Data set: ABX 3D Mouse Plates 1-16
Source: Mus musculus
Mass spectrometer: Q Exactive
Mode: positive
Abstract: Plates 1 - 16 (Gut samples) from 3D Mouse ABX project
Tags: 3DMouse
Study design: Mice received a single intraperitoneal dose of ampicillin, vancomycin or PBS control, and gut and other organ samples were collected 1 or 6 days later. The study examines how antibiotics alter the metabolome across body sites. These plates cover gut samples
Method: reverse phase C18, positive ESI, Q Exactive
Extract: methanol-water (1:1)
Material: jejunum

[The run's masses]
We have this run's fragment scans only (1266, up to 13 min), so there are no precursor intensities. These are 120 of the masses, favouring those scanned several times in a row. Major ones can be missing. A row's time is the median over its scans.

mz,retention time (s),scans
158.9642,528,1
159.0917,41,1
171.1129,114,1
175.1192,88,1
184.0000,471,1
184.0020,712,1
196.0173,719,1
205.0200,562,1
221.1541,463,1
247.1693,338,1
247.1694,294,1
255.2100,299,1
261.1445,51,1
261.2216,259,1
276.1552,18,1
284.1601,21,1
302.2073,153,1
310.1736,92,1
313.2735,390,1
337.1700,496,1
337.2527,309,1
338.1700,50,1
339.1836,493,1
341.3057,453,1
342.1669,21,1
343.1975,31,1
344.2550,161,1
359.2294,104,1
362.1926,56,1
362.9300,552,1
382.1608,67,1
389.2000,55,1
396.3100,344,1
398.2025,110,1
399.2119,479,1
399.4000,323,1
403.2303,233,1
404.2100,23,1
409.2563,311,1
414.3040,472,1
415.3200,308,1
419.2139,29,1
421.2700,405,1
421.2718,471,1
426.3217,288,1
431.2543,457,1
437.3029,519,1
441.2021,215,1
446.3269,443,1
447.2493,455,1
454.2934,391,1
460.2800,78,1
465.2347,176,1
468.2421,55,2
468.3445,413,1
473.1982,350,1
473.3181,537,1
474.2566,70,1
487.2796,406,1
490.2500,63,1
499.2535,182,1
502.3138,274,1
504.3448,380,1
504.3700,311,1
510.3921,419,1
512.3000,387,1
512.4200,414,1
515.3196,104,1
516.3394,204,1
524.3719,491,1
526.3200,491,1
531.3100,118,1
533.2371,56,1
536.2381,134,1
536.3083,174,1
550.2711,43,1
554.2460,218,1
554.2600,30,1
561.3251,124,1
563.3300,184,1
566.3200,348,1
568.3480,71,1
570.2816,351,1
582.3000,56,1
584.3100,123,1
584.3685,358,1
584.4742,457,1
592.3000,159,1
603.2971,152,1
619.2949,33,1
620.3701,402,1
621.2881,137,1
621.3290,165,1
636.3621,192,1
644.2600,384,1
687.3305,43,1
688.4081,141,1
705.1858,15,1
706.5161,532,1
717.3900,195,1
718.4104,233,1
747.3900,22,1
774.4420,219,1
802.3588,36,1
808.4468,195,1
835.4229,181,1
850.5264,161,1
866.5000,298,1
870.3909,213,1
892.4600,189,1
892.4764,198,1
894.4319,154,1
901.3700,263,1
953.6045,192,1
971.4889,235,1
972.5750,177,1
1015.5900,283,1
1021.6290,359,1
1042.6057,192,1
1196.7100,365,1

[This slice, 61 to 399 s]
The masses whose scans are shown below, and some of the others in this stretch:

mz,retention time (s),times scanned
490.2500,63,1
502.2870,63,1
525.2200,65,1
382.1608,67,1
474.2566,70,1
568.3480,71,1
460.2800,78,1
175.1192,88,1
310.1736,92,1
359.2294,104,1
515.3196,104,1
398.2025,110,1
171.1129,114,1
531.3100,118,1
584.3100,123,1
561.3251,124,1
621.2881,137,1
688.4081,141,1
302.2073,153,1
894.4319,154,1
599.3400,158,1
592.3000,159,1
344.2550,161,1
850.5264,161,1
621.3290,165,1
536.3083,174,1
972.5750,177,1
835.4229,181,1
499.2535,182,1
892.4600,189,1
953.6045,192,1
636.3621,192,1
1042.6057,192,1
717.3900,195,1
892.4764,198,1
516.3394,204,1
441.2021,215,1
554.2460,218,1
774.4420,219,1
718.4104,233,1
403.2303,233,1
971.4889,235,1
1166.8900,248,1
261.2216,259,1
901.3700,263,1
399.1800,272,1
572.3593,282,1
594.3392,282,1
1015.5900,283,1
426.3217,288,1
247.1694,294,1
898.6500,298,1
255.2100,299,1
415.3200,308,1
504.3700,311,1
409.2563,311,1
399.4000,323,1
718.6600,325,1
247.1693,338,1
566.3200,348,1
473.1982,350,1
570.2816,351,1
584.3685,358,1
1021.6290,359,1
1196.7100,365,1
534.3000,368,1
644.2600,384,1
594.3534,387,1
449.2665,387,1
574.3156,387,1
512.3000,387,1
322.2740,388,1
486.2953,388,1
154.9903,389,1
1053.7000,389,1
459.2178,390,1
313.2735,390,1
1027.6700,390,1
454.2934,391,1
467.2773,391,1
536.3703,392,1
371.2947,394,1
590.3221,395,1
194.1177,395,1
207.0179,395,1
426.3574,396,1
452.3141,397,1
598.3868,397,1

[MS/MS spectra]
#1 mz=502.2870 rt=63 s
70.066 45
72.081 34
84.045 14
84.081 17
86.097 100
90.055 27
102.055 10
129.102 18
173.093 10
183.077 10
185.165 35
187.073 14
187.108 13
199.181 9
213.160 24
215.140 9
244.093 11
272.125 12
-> Ion formula C22H40N5O8+; adduct and structure open. This ion alone may not settle the call. Confidence 0.92.
Assigned peaks: 70.066 = C4H8N+; 72.081 = C4H10N+; 84.045 = C4H6NO+; 84.081 = C5H10N+; 86.097 = C5H12N+; 90.055 = C3H8NO2+; 102.055 = C4H8NO2+; 173.093 = C7H13N2O3+; 183.077 = C8H11N2O3+; 185.165 = C10H21N2O+; 187.108 = C8H15N2O3+; 199.181 = C11H23N2O+; 213.160 = C11H21N2O2+; 215.140 = C10H19N2O3+; 244.093 = C9H14N3O5+; 272.125 = C11H18N3O5+

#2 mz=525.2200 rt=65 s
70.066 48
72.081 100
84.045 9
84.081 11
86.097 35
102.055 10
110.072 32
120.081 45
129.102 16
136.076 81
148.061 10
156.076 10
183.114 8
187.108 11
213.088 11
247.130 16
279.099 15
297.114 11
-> Likely formula C23H32N4O10 ([M+H]+, ion C23H33N4O10+). Confidence 0.92. Likely class: Polypeptides.
Assigned peaks: 70.066 = C4H8N+; 72.081 = C4H10N+; 84.045 = C4H6NO+; 84.081 = C5H10N+; 86.097 = C5H12N+; 102.055 = C4H8NO2+; 110.072 = C5H8N3+; 120.081 = C8H10N+; 136.076 = C8H10NO+; 148.061 = C5H10NO4+; 156.076 = C6H10N3O2+; 183.114 = C9H15N2O2+; 187.108 = C8H15N2O3+; 213.088 = C9H13N2O4+; 247.130 = C10H19N2O5+; 279.099 = C13H15N2O5+; 297.114 = C21H15NO+•
Candidates for C23H32N4O10 [M+H]+, with the chance of each: CC(C)C(NC(=O)C(CC(=O)O)NC(=O)C(N)Cc1ccc(O)cc1)C(=O)NC(CCC(=O)O)C(=O)O (in silico): 0.17; something else: 0.83

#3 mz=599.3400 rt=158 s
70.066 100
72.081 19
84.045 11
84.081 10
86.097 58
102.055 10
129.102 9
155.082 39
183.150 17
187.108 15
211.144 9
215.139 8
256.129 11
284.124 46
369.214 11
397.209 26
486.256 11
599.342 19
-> Likely formula C27H46N6O9 ([M+H]+, ion C27H47N6O9+). Confidence 0.97. Likely class: Polypeptides.
Assigned peaks: 70.066 = C4H8N+; 72.081 = C4H10N+; 84.045 = C4H6NO+; 84.081 = C5H10N+; 86.097 = C5H12N+; 102.055 = C4H8NO2+; 155.082 = C7H11N2O2+; 183.150 = C10H19N2O+; 187.108 = C8H15N2O3+; 211.144 = C11H19N2O2+; 215.139 = C10H19N2O3+; 256.129 = C11H18N3O4+; 284.124 = C12H18N3O5+; 397.209 = C18H29N4O6+; 486.256 = C21H36N5O8+; 599.342 = C27H47N6O9+ (precursor)

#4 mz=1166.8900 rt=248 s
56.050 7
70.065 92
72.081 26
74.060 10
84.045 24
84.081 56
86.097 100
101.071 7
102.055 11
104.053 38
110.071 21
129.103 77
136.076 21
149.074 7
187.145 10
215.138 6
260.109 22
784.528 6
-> By mass alone: 136.076 C8H10NO+, 110.071 C5H8N3+, 102.055 C4H8NO2+, 101.071 C4H9N2O+, 86.097 C5H12N+, 84.081 C5H10N+, 84.045 C4H6NO+, 74.060 C3H8NO+, 72.081 C4H10N+, 70.065 C4H8N+, 56.050 C3H6N+. Possible markers: 136.076 (tyrosine immonium), 110.071 (histidine immonium), 86.097 (leucine or isoleucine immonium). No formula scored well. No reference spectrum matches.

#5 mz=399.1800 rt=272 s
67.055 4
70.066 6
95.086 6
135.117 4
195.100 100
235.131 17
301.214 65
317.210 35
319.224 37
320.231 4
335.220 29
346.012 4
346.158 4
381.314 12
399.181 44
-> Likely formula C18H32O6S ([M+Na]+, ion C18H32NaO6S+). Confidence 0.93.
Assigned peaks: 67.055 = C5H7+; 95.086 = C7H11+; 135.117 = C10H15+; 195.100 = C9H16NaO3+; 235.131 = C12H20NaO3+; 301.214 = C18H30NaO2+; 317.210 = C18H30NaO3+; 319.224 = C18H32NaO3+; 335.220 = C18H32NaO4+; 399.181 = C18H32NaO6S+ (precursor)

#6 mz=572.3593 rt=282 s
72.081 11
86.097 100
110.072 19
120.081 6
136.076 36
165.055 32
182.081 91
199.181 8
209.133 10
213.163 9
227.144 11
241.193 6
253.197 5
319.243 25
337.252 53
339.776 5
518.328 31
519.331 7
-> [M+H]+ of C33H49NO7; probably Tyr-CA, CC(CCC(=O)NC(Cc1ccc(O)cc1)C(=O)O)C1CCC2C3C(O)CC4CC(O)CCC4(C)C3CC(O)C12C or a near isomer. Confidence 0.79. Likely class: Steroids and steroid derivatives. This scan alone may not settle the call.
Assigned peaks: 72.081 = C4H10N+; 86.097 = C5H12N+; 120.081 = C8H10N+; 136.076 = C8H10NO+; 165.055 = C9H9O3+; 182.081 = C9H12NO3+; 209.133 = C16H17+; 213.163 = C16H21+; 227.144 = C16H19O+; 319.243 = C24H31+; 337.252 = C24H33O+; 518.328 = C33H44NO4+
Candidates for C33H49NO7 [M+H]+, with the chance of each: Tyr-CA, CC(CCC(=O)NC(Cc1ccc(O)cc1)C(=O)O)C1CCC2C3C(O)CC4CC(O)CCC4(C)C3CC(O)C12C: 0.46; something else: 0.54

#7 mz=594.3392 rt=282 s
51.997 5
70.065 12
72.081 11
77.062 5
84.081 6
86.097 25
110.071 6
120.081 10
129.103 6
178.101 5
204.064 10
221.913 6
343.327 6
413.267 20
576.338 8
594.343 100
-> Appears at about the same time as scan 6, and the two masses fit one molecule, C33H49NO7, as [M+H]+ there and [M+Na]+ here. [M+Na]+ of C33H49NO7; probably Tyr-CA, CC(CCC(=O)NC(Cc1ccc(O)cc1)C(=O)O)C1CCC2C3C(O)CC4CC(O)CCC4(C)C3CC(O)C12C or a near isomer. Confidence 0.81. Likely class: Steroids and steroid derivatives. This scan alone may not settle the call.
Assigned peaks: 70.065 = C4H8N+; 72.081 = C4H10N+; 84.081 = C5H10N+; 86.097 = C5H12N+; 120.081 = C8H10N+; 204.064 = C9H11NNaO3+; 413.267 = C24H38NaO4+; 594.343 = C33H49NNaO7+ (precursor)
Candidates for C33H49NO7 [M+Na]+, with the chance of each: Tyr-CA, CC(CCC(=O)NC(Cc1ccc(O)cc1)C(=O)O)C1CCC2C3C(O)CC4CC(O)CCC4(C)C3CC(O)C12C: 0.24; CC(CCC(=O)NC(Cc1ccc(O)cc1)C(=O)O)C1C(O)CC2C3C(O)CC4CC(O)CCC4(C)C3CCC21C (in silico): 0.04; something else: 0.72

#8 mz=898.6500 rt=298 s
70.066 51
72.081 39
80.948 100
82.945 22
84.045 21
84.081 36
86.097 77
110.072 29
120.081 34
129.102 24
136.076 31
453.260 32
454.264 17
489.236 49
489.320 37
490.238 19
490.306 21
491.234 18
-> By mass alone: 136.076 C8H10NO+, 120.081 C8H10N+, 110.072 C5H8N3+, 86.097 C5H12N+, 84.081 C5H10N+, 84.045 C4H6NO+, 72.081 C4H10N+, 70.066 C4H8N+. Possible markers: 136.076 (tyrosine immonium), 120.081 (phenylalanine immonium), 110.072 (histidine immonium). No formula scored well. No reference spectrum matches.

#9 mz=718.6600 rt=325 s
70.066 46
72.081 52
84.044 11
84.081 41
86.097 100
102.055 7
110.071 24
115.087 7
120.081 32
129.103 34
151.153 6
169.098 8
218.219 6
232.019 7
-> By mass alone: 169.098 C8H13N2O2+, 120.081 C8H10N+, 115.087 C5H11N2O+, 110.071 C5H8N3+, 102.055 C4H8NO2+, 86.097 C5H12N+, 84.081 C5H10N+, 84.044 C4H6NO+, 72.081 C4H10N+, 70.066 C4H8N+. Possible markers: 120.081 (phenylalanine immonium), 110.071 (histidine immonium), 86.097 (leucine or isoleucine immonium). No formula scored well. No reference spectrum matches.

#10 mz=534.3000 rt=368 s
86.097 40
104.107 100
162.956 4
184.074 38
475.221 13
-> C24H50NNaO6PS+ fits the precursor's mass; [M+Na]+ of C24H50NO6PS. Structure not assigned.
Assigned peaks: 86.097 = C5H12N+; 104.107 = C5H14NO+

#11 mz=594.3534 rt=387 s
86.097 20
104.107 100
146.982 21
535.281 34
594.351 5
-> A weak lead: LPC 22:4, C30H54NO7P, [M+Na]+. Confidence 0.62.
Assigned peaks: 86.097 = C5H12N+; 104.107 = C5H14NO+; 146.982 = C2H5NaO4P+; 535.281 = C27H45NaO7P+; 594.351 = C30H54NNaO7P+ (precursor)

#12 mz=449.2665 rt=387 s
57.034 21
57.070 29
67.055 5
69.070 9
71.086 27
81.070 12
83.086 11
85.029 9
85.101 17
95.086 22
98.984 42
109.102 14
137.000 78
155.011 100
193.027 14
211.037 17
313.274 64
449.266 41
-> Best ion formula, uncertain: C22H42O7P+. This ion alone may not settle the call. Confidence 0.58.
Assigned peaks: 57.034 = C3H5O+; 57.070 = C4H9+; 67.055 = C5H7+; 69.070 = C5H9+; 71.086 = C5H11+; 81.070 = C6H9+; 83.086 = C6H11+; 85.029 = C4H5O2+; 85.101 = C6H13+; 95.086 = C7H11+; 98.984 = H4O4P+; 109.102 = C8H13+; 137.000 = C3H6O4P+; 155.011 = C3H8O5P+; 193.027 = C6H10O5P+; 211.037 = C6H12O6P+; 313.274 = C19H37O3+; 449.266 = C22H42O7P+ (precursor)

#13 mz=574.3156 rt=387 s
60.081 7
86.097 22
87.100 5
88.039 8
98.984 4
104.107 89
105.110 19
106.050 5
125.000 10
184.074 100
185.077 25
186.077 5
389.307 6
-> Probably LPS 22:4, C28H48NO9P, as [M+H]+. Confidence 0.72.
Assigned peaks: 60.081 = C3H10N+; 86.097 = C5H12N+; 88.039 = C3H6NO2+; 98.984 = H4O4P+; 104.107 = C5H14NO+; 106.050 = C3H8NO3+; 125.000 = C2H6O4P+; 184.074 = C5H15NO4P+; 389.307 = C25H41O3+

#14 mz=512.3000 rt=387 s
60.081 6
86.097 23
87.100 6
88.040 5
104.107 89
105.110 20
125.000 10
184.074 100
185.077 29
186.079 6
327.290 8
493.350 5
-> A weak lead: LPS 17:0, C23H46NO9P, [M+H]+. Confidence 0.61.
Assigned peaks: 60.081 = C3H10N+; 86.097 = C5H12N+; 88.040 = C3H6NO2+; 104.107 = C5H14NO+; 125.000 = C2H6O4P+; 184.074 = C5H15NO4P+; 327.290 = C20H39O3+

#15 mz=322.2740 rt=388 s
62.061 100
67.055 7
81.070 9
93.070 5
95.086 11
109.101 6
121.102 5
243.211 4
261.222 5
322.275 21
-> A weak lead: NAE 18:3, C20H35NO2, [M+H]+. Confidence 0.98.
Assigned peaks: 62.061 = C2H8NO+; 67.055 = C5H7+; 81.070 = C6H9+; 93.070 = C7H9+; 95.086 = C7H11+; 109.101 = C8H13+; 121.102 = C9H13+; 243.211 = C18H27+; 261.222 = C18H29O+; 322.275 = C20H36NO2+ (precursor)

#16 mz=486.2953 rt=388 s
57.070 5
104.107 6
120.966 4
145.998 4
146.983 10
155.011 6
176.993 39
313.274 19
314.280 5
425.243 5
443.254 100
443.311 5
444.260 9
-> Probably LPE O-18:2, C23H46NO6P, as [M+Na]+. Confidence 0.86.
Assigned peaks: 57.070 = C4H9+; 104.107 = C5H14NO+; 145.998 = C2H6NNaO3P+; 146.983 = C2H5NaO4P+; 176.993 = C3H7NaO5P+; 313.274 = C19H37O3+; 425.243 = C21H39NaO5P+; 443.254 = C21H41NaO6P+

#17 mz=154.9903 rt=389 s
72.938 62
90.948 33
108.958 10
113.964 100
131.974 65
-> Likely inorganic or metal-containing ion. Confidence 0.80.

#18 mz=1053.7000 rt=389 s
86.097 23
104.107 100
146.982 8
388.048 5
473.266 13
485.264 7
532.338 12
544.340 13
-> By mass alone: 104.107 C5H14NO+, 86.097 C5H12N+. Possible markers: 104.107 (choline), 86.097 (leucine or isoleucine immonium). No formula scored well. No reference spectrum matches.

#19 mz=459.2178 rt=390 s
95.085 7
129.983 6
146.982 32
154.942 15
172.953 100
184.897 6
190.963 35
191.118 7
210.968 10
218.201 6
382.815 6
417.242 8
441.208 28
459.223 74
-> Precursor loses H2O to 441.208. By mass alone: 95.085 C7H11+. No formula scored well. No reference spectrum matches.

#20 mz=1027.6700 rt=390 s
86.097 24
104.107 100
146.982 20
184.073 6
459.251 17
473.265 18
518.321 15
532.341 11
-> By mass alone: 104.107 C5H14NO+, 86.097 C5H12N+. Possible markers: 104.107 (choline). No formula scored well. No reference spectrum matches.

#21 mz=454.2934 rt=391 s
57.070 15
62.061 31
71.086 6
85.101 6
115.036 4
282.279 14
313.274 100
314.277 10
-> Fragments are those of a lysophosphatidylethanolamine. Mass fits LPE 16:0, C21H44NO7P, as [M+H]+. The spectrum gives chain length, not branching or attachment site.
Assigned peaks: 57.070 = C4H9+; 62.061 = C2H8NO+; 71.086 = C5H11+; 85.101 = C6H13+; 282.279 = C18H36NO+; 313.274 = C19H37O3+

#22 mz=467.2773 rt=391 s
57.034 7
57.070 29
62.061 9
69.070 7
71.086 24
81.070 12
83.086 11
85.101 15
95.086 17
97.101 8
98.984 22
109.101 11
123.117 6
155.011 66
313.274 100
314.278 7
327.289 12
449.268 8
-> Best ion formula, uncertain: C22H44O8P+. Confidence 0.68. Likely class: Glycerophospholipids.
Assigned peaks: 57.034 = C3H5O+; 57.070 = C4H9+; 69.070 = C5H9+; 71.086 = C5H11+; 81.070 = C6H9+; 83.086 = C6H11+; 85.101 = C6H13+; 95.086 = C7H11+; 97.101 = C7H13+; 98.984 = H4O4P+; 109.101 = C8H13+; 123.117 = C9H15+; 155.011 = C3H8O5P+; 313.274 = C19H37O3+; 327.289 = C20H39O3+; 449.268 = C22H42O7P+

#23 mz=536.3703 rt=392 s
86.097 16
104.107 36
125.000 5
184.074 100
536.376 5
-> LPC 19:1, C27H54NO7P, [M+H]+; lysophosphatidylcholine by its class-specific fragments. The chain is known only by its carbons and double bonds.
Assigned peaks: 86.097 = C5H12N+; 104.107 = C5H14NO+; 125.000 = C2H6O4P+; 184.074 = C5H15NO4P+; 536.376 = C27H55NO7P+ (precursor)

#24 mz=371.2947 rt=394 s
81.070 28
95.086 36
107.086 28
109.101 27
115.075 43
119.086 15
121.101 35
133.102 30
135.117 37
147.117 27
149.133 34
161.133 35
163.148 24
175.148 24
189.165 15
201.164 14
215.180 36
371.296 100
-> Ion formula C25H39O2+; adduct and structure open. Confidence 1.00. Likely class: Steroids and steroid derivatives.
Assigned peaks: 81.070 = C6H9+; 95.086 = C7H11+; 107.086 = C8H11+; 109.101 = C8H13+; 115.075 = C6H11O2+; 119.086 = C9H11+; 121.101 = C9H13+; 133.102 = C10H13+; 135.117 = C10H15+; 147.117 = C11H15+; 149.133 = C11H17+; 161.133 = C12H17+; 163.148 = C12H19+; 175.148 = C13H19+; 189.165 = C14H21+; 201.164 = C15H21+; 215.180 = C16H23+; 371.296 = C25H39O2+ (precursor)

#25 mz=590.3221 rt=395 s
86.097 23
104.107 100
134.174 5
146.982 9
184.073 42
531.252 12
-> A weak lead: LPC 22:6, C30H50NO7P, [M+Na]+. Confidence 0.55.
Assigned peaks: 86.097 = C5H12N+; 104.107 = C5H14NO+; 146.982 = C2H5NaO4P+

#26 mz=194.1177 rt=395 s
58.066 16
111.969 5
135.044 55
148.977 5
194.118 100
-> Tentatively (4-carboxyphenyl)methyl-trimethylazanium, C[N+](C)(C)Cc1ccc(C(=O)O)cc1 (C11H16NO2, [M]+). Confidence 0.57.
Assigned peaks: 58.066 = C3H8N+; 135.044 = C8H7O2+; 194.118 = C11H16NO2+ (precursor)
Candidates for C11H16NO2 [M]+, with the chance of each: (4-carboxyphenyl)methyl-trimethylazanium, C[N+](C)(C)Cc1ccc(C(=O)O)cc1: 0.57; (3-carboxyphenyl)methyl-trimethylazanium, C[N+](C)(C)Cc1cccc(C(=O)O)c1: 0.06; something else: 0.37

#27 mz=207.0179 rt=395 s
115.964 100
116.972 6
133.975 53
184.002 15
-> Likely inorganic or metal-containing ion. This scan alone may not settle the call. Confidence 0.78.

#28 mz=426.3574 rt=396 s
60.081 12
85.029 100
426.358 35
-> Ion formula C25H48NO4+; adduct and structure open. Confidence 1.00. Likely class: Fatty Acyls.
Assigned peaks: 60.081 = C3H10N+; 85.029 = C4H5O2+; 426.358 = C25H48NO4+ (precursor)

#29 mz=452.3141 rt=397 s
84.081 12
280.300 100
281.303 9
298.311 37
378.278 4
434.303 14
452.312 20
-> A weak lead: LPE O-17:1, C22H46NO6P, [M+H]+. Confidence 0.64.
Assigned peaks: 84.081 = C5H10N+; 280.300 = C19H38N+; 298.311 = C19H40NO+; 378.278 = C19H41NO4P+; 434.303 = C22H45NO5P+; 452.312 = C22H47NO6P+ (precursor)

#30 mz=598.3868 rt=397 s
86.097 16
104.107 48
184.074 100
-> Level 3: LPC 24:5 | C32H56NO7P | [M+H]+. The chain is known only by its carbons and double bonds.
Assigned peaks: 86.097 = C5H12N+; 104.107 = C5H14NO+; 184.074 = C5H15NO4P+

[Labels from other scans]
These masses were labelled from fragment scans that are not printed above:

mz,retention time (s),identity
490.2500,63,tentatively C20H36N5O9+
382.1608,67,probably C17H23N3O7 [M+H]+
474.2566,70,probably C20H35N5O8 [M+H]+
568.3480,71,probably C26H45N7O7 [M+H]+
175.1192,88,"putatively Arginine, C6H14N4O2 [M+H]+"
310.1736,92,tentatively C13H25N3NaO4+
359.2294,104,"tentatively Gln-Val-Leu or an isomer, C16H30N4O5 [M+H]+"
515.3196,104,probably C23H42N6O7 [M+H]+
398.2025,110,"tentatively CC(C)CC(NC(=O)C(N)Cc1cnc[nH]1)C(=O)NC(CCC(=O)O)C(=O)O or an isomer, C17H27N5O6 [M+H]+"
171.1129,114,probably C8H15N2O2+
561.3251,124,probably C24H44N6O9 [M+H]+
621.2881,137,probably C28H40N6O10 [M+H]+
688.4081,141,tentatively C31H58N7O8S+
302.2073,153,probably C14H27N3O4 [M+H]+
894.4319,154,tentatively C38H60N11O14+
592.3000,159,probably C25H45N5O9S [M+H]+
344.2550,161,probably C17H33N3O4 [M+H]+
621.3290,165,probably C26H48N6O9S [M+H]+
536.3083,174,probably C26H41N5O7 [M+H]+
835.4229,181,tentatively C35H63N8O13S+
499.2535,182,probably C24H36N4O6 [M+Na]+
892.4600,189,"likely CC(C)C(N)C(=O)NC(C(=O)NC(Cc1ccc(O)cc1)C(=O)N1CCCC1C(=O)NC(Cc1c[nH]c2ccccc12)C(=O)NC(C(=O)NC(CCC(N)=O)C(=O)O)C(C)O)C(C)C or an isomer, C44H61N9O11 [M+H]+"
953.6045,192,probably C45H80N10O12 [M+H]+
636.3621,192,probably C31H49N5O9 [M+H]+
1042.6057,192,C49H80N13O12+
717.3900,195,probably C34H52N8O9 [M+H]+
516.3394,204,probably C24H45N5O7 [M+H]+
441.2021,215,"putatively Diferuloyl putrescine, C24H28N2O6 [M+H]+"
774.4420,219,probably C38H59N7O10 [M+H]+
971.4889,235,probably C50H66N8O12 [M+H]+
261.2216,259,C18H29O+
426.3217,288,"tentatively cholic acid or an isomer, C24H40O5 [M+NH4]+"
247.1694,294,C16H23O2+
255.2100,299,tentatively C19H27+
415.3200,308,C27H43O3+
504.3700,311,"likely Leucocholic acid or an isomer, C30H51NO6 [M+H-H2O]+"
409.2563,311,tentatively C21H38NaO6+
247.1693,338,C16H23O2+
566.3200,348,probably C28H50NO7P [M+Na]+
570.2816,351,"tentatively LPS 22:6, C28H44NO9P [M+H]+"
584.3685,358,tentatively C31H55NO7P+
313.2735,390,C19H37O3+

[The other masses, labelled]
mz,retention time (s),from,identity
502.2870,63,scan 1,probably C22H40N5O8+
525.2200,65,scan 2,probably C23H32N4O10 [M+H]+
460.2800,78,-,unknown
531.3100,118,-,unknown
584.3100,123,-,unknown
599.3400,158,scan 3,probably C27H46N6O9 [M+H]+
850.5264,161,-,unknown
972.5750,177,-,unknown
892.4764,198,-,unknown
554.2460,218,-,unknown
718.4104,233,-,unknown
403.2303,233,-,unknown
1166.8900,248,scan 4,unknown
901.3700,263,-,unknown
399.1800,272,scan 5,probably C18H32O6S [M+Na]+
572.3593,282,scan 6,"likely Tyr-CA or an isomer, C33H49NO7 [M+H]+"
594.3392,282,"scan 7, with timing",probably [M+Na]+ of the molecule that gives 572.3593 (likely Tyr-CA or an isomer)
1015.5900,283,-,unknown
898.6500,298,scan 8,unknown
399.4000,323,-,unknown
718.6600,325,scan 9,unknown
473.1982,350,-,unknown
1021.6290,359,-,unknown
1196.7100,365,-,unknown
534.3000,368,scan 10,probably C24H50NO6PS [M+Na]+
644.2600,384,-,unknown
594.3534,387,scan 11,"tentatively LPC 22:4, C30H54NO7P [M+Na]+"
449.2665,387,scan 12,tentatively C22H42O7P+
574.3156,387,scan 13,"likely LPS 22:4, C28H48NO9P [M+H]+"
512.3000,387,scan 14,"tentatively LPS 17:0, C23H46NO9P [M+H]+"
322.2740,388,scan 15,"tentatively NAE 18:3, C20H35NO2 [M+H]+"
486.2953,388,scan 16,"likely LPE O-18:2, C23H46NO6P [M+Na]+"
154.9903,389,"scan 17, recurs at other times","probably an inorganic or metal-containing ion (perhaps background, or a peak's tail)"
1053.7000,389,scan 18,unknown
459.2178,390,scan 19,unknown
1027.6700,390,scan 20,unknown
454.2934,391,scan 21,"LPE 16:0, C21H44NO7P [M+H]+"
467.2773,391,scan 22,tentatively C22H44O8P+
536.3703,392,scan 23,"LPC 19:1, C27H54NO7P [M+H]+"
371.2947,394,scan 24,C25H39O2+
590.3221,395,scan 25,"tentatively LPC 22:6, C30H50NO7P [M+Na]+"
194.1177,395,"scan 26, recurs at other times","tentatively (4-carboxyphenyl)methyl-trimethylazanium, C11H16NO2 [M]+, usually a lab contaminant (perhaps background, or a peak's tail)"
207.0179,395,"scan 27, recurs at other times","probably an inorganic or metal-containing ion (perhaps background, or a peak's tail)"
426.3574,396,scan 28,C25H48NO4+
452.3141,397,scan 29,"tentatively LPE O-17:1, C22H46NO6P [M+H]+"
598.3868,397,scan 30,"LPC 24:5, C32H56NO7P [M+H]+"

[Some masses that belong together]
- At 282 s, 2 masses probably come from one molecule, likely Tyr-CA or an isomer (C33H49NO7): 572.3593 [M+H]+ and 594.3392 [M+Na]+.